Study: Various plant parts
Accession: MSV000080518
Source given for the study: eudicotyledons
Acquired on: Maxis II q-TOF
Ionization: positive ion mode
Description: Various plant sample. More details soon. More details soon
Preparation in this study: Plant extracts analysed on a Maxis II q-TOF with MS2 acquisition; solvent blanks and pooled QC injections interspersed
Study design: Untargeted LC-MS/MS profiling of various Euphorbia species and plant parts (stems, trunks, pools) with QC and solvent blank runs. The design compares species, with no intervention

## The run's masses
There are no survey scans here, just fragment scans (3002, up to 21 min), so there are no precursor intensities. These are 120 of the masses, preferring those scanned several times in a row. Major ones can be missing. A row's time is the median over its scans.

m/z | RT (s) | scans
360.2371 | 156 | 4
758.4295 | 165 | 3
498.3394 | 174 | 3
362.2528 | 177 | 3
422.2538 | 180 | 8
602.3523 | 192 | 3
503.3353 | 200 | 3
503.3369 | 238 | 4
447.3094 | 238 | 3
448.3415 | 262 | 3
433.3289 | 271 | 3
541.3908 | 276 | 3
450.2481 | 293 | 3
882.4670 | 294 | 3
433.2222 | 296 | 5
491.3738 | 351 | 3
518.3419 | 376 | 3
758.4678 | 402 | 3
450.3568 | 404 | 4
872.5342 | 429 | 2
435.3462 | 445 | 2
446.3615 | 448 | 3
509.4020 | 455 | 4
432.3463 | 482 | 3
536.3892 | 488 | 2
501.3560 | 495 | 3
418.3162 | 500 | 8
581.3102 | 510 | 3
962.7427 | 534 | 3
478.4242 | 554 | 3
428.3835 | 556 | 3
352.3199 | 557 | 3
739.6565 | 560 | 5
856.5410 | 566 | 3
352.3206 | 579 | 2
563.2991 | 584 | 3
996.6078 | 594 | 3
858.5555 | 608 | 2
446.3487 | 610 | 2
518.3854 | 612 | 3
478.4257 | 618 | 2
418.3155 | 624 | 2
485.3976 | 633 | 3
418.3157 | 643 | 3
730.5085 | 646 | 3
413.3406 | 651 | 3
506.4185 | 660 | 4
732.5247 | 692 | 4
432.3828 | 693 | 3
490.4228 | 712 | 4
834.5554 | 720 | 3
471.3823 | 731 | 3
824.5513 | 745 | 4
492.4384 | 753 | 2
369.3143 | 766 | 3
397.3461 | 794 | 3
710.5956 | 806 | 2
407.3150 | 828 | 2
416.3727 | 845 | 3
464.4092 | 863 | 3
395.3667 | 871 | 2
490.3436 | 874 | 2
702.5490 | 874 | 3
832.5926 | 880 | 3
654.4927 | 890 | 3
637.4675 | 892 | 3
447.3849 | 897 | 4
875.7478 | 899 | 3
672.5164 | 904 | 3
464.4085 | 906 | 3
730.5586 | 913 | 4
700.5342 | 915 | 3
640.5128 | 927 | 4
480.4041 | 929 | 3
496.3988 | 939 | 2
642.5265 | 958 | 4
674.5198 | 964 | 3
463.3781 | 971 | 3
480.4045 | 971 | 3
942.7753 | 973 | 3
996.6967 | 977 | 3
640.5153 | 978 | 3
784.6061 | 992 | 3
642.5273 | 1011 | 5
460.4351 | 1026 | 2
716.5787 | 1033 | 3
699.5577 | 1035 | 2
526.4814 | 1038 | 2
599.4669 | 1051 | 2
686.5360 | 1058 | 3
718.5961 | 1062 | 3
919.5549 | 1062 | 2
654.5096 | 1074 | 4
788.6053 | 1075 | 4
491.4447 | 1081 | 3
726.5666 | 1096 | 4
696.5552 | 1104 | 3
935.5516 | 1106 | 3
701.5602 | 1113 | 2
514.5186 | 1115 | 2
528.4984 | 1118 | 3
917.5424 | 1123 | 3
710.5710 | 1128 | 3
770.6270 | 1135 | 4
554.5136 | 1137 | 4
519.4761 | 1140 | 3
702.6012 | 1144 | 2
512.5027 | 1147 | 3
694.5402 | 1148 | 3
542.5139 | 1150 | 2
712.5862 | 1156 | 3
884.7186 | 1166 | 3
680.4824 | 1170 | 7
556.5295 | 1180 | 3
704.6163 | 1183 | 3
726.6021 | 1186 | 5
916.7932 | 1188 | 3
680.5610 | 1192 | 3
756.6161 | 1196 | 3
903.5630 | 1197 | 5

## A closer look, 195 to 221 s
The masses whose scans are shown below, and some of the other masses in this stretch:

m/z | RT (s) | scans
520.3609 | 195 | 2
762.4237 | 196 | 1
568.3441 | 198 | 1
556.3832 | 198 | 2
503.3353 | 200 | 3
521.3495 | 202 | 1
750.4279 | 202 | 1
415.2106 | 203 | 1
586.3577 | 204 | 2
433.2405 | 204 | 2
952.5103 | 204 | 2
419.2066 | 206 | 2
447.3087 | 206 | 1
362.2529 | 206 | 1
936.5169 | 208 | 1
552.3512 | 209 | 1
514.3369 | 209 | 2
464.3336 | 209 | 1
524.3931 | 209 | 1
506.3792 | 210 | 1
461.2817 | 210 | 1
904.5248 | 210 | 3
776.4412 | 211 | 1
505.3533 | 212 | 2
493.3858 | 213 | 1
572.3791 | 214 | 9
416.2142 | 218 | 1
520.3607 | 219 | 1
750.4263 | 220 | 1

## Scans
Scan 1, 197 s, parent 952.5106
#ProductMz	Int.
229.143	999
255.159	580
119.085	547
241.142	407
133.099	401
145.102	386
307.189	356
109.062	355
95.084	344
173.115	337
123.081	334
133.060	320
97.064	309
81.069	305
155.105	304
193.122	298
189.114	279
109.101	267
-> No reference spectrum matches. Formula: undetermined.

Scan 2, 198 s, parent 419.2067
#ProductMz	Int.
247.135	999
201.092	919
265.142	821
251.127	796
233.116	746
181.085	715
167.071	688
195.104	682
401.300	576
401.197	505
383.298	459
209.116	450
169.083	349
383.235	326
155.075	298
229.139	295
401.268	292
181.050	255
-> Likely formula C23H30O7 ([M+H]+, ion C23H31O7+). (p = 0.95)

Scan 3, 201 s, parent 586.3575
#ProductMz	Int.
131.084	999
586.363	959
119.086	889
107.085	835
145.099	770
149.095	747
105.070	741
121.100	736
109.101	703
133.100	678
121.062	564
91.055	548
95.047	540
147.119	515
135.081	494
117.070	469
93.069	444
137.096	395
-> Likely formula C30H48O10 ([M+NH4]+, ion C30H52NO10+). (p = 0.91)

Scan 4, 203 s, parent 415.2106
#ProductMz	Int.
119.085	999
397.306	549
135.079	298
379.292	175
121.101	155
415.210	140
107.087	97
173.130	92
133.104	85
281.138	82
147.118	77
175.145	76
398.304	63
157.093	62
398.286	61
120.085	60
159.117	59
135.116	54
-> Likely formula C24H30O6 ([M+H]+, ion C24H31O6+). (p = 0.75).
Ranked candidates: COCC(Cc1ccc(OC)c(OC)c1)C(COC)Cc1cc(OC)c2c(c1)OCO2 as [M+H-H2O]+, p=0.13 | Dimethyldibenzylidene sorbitol, Cc1ccc(C2OC3COC(c4ccc(C)c(C)c4)OC3C(C(O)CO)O2)cc1C as [M+H]+, p=0.09 | other, p=0.78

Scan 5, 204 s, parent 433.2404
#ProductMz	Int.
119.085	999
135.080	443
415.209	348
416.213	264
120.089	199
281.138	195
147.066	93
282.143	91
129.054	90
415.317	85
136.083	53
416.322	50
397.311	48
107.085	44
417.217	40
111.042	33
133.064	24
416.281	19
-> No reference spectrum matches. Formula candidates: C22H33N4O5+ 0.10. Losses from the precursor: NH3 to 416.213.

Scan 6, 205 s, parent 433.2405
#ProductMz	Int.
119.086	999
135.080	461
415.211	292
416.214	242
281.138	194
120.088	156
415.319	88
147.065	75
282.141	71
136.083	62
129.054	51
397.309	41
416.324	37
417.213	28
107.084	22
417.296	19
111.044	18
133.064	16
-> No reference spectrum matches. Formula candidates: C22H33N4O5+ 0.15; C20H34N4NaO5+ 0.11. Losses from the precursor: NH3 to 416.214.

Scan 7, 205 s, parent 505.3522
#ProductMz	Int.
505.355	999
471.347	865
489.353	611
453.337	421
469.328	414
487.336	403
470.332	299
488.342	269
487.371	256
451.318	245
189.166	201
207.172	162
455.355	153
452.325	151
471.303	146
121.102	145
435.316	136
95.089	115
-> Best ion formula, uncertain: C30H49O6+.

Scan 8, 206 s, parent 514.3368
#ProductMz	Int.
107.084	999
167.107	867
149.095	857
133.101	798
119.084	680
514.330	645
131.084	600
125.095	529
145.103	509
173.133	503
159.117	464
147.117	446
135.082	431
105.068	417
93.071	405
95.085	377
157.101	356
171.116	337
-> The ion is C27H48NO8+. (p = 0.99)

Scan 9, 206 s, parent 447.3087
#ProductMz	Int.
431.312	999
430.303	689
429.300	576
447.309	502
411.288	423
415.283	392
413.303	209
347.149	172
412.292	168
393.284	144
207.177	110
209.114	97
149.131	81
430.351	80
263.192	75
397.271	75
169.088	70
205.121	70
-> The ion is C27H43O5+. (p = 0.97)

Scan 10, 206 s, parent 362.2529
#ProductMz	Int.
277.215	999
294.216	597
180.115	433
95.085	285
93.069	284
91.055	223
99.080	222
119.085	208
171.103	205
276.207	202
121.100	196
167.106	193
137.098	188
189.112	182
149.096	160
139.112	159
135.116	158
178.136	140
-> Likely formula C18H32O6 ([M+NH4]+, ion C18H36NO6+). (p = 0.88)

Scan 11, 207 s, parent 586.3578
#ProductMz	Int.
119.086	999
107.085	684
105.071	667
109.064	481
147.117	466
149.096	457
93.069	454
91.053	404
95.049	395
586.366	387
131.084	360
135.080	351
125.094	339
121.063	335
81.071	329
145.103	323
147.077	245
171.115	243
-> Likely formula C30H48O10 ([M+NH4]+, ion C30H52NO10+). (p = 0.90)

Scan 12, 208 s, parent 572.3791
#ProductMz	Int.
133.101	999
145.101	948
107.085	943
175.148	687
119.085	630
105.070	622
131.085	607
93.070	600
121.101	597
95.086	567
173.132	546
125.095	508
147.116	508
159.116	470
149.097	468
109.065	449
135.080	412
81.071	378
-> Level 3: related to the [M+NH4]+ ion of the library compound, C=C1C(OC2OC(CO)C(O)C(O)C2O)CC2C(C)(C)C(O)CCC2(C)C1CCC(C)=CCO, with +C4H6O (+70.0419 Da). Likely C30H50O9, observed as [M+NH4]+. Treat the relationship as a lead only.

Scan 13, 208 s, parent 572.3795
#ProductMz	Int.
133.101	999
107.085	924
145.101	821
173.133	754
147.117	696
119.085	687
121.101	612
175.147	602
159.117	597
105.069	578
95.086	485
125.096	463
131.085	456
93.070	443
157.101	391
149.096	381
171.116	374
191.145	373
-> Level 3: related to the [M+NH4]+ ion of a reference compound, C=C1C(OC2OC(CO)C(O)C(O)C2O)CC2C(C)(C)C(O)CCC2(C)C1CCC(C)=CCO, with +C4H6O (+70.0419 Da). Ion C30H54NO9+, neutral C30H50O9. The link is tentative.

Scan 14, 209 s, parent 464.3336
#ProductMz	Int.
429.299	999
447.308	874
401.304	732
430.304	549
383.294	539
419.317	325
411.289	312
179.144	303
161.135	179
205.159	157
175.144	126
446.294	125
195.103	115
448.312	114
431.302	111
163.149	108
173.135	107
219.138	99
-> Likely formula C27H42O5 ([M+NH4]+, ion C27H46NO5+). (p = 0.86)

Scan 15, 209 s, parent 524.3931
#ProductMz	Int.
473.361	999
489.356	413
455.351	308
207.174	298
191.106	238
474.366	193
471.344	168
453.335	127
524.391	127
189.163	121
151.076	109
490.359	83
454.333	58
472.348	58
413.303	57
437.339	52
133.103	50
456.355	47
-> Likely formula C30H50O6 ([M+NH4]+, ion C30H54NO6+).

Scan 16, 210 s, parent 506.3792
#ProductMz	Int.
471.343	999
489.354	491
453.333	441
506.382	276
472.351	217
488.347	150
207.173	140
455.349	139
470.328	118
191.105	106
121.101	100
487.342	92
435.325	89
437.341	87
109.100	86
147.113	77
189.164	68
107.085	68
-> Best ion formula, uncertain: C30H52NO5+. (p = 0.75)

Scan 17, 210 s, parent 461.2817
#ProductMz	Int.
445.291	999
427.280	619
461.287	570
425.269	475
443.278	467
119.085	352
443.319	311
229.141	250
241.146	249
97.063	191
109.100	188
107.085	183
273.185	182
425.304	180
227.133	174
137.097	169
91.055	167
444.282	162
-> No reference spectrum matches. Formula: undetermined. Losses from the precursor: HCl to 425.304.

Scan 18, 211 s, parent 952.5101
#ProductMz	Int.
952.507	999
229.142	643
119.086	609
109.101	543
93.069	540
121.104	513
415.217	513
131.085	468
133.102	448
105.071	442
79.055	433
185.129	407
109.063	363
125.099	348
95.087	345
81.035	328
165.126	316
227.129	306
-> Best ion formula, uncertain: C45H78NO20+. This scan alone may not settle the call. (p = 0.81)

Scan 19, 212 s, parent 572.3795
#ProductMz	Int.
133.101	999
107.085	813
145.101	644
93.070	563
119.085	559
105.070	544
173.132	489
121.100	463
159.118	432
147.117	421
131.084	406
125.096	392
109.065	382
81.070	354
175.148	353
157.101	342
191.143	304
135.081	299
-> Level 3: related to the [M+NH4]+ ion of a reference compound, C=C1C(OC2OC(CO)C(O)C(O)C2O)CC2C(C)(C)C(O)CCC2(C)C1CCC(C)=CCO, with +C4H6O (+70.0419 Da). Formula C30H50O9, [M+NH4]+. The formula is firmer than the structure.

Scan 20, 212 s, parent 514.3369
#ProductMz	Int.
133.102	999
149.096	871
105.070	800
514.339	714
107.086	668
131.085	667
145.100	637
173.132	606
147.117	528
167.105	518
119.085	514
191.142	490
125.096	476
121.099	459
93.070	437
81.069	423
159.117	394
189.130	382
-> The ion is C27H48NO8+. (p = 0.99)

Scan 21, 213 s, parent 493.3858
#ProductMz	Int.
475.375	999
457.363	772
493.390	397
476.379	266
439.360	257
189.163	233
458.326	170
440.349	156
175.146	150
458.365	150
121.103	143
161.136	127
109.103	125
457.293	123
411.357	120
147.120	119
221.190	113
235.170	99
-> Best ion formula, uncertain: C30H53O5+. The call may need more than this one scan. (p = 0.68)

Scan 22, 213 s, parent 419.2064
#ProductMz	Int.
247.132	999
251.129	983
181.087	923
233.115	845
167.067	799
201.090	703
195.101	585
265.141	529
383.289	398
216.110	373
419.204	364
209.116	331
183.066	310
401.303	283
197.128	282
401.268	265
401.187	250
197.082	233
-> Likely formula C23H30O7 ([M+H]+, ion C23H31O7+). (p = 0.97)

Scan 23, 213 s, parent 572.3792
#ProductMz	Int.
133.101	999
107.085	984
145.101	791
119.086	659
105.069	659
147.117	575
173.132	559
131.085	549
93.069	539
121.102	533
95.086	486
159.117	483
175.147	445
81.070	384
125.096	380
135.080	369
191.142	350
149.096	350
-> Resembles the [M+NH4]+ spectrum of a known compound (C=C1C(OC2OC(CO)C(O)C(O)C2O)CC2C(C)(C)C(O)CCC2(C)C1CCC(C)=CCO, m/z 502.3374); the precursor differs by +C4H6O. Formula C30H50O9, [M+NH4]+. The formula is firmer than the structure.

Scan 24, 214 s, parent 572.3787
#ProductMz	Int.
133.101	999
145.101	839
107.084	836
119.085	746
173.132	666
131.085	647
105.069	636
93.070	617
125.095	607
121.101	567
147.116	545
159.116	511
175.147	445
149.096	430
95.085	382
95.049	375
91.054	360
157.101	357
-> Level 3: related to the [M+NH4]+ ion of a known compound, C=C1C(OC2OC(CO)C(O)C(O)C2O)CC2C(C)(C)C(O)CCC2(C)C1CCC(C)=CCO, with +C4H6O (+70.0419 Da). That gives C30H50O9 ([M+NH4]+). The scaffold is a hypothesis.

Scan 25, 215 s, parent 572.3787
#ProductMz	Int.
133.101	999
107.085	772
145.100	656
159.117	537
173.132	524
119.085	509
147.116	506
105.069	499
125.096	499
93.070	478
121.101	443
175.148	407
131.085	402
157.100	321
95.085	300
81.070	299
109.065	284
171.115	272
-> Level 3: related to the [M+NH4]+ ion of a known compound, C=C1C(OC2OC(CO)C(O)C(O)C2O)CC2C(C)(C)C(O)CCC2(C)C1CCC(C)=CCO, with +C4H6O (+70.0419 Da). That gives C30H50O9 ([M+NH4]+). The link is tentative.

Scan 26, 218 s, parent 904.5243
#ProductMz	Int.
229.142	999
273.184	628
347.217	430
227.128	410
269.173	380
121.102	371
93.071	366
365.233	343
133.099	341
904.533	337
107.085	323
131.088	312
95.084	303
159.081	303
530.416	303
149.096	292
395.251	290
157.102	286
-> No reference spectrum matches. Formula: undetermined. By mass alone: 93.071 C7H9+.

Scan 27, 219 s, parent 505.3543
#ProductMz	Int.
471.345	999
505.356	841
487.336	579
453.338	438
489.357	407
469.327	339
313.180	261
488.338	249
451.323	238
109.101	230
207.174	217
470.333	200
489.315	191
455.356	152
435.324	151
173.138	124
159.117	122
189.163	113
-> Best ion formula, uncertain: C30H49O6+.

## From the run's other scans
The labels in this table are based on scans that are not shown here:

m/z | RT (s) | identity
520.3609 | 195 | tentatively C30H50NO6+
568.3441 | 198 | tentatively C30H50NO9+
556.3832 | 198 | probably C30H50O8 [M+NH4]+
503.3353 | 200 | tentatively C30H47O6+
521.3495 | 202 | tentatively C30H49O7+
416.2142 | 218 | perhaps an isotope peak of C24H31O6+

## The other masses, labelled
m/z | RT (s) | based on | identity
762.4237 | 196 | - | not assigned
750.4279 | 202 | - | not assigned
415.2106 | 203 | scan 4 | probably C24H30O6 [M+H]+
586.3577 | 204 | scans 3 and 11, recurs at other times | probably C30H48O10 [M+NH4]+ (perhaps background, or a peak's tail)
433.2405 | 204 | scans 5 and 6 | not assigned
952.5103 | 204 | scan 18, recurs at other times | tentatively C45H78NO20+ (perhaps background, or a peak's tail)
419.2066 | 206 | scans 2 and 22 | probably C23H30O7 [M+H]+
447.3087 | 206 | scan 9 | C27H43O5+
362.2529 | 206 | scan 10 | probably C18H32O6 [M+NH4]+
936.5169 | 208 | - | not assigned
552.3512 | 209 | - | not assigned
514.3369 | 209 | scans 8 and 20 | C27H48NO8+
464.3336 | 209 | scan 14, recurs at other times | probably C27H42O5 [M+NH4]+ (perhaps background, or a peak's tail)
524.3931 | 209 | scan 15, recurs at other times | probably C30H50O6 [M+NH4]+ (perhaps background, or a peak's tail)
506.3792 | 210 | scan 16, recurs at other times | tentatively C30H52NO5+ (perhaps background, or a peak's tail)
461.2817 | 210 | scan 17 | not assigned
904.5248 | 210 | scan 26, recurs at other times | not assigned (perhaps background, or a peak's tail)
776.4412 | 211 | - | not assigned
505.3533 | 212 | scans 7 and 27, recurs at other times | tentatively C30H49O6+ (perhaps background, or a peak's tail)
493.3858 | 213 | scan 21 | tentatively C30H53O5+
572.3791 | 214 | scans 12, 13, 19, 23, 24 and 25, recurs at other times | probably C30H50O9 [M+NH4]+ (perhaps background, or a peak's tail)
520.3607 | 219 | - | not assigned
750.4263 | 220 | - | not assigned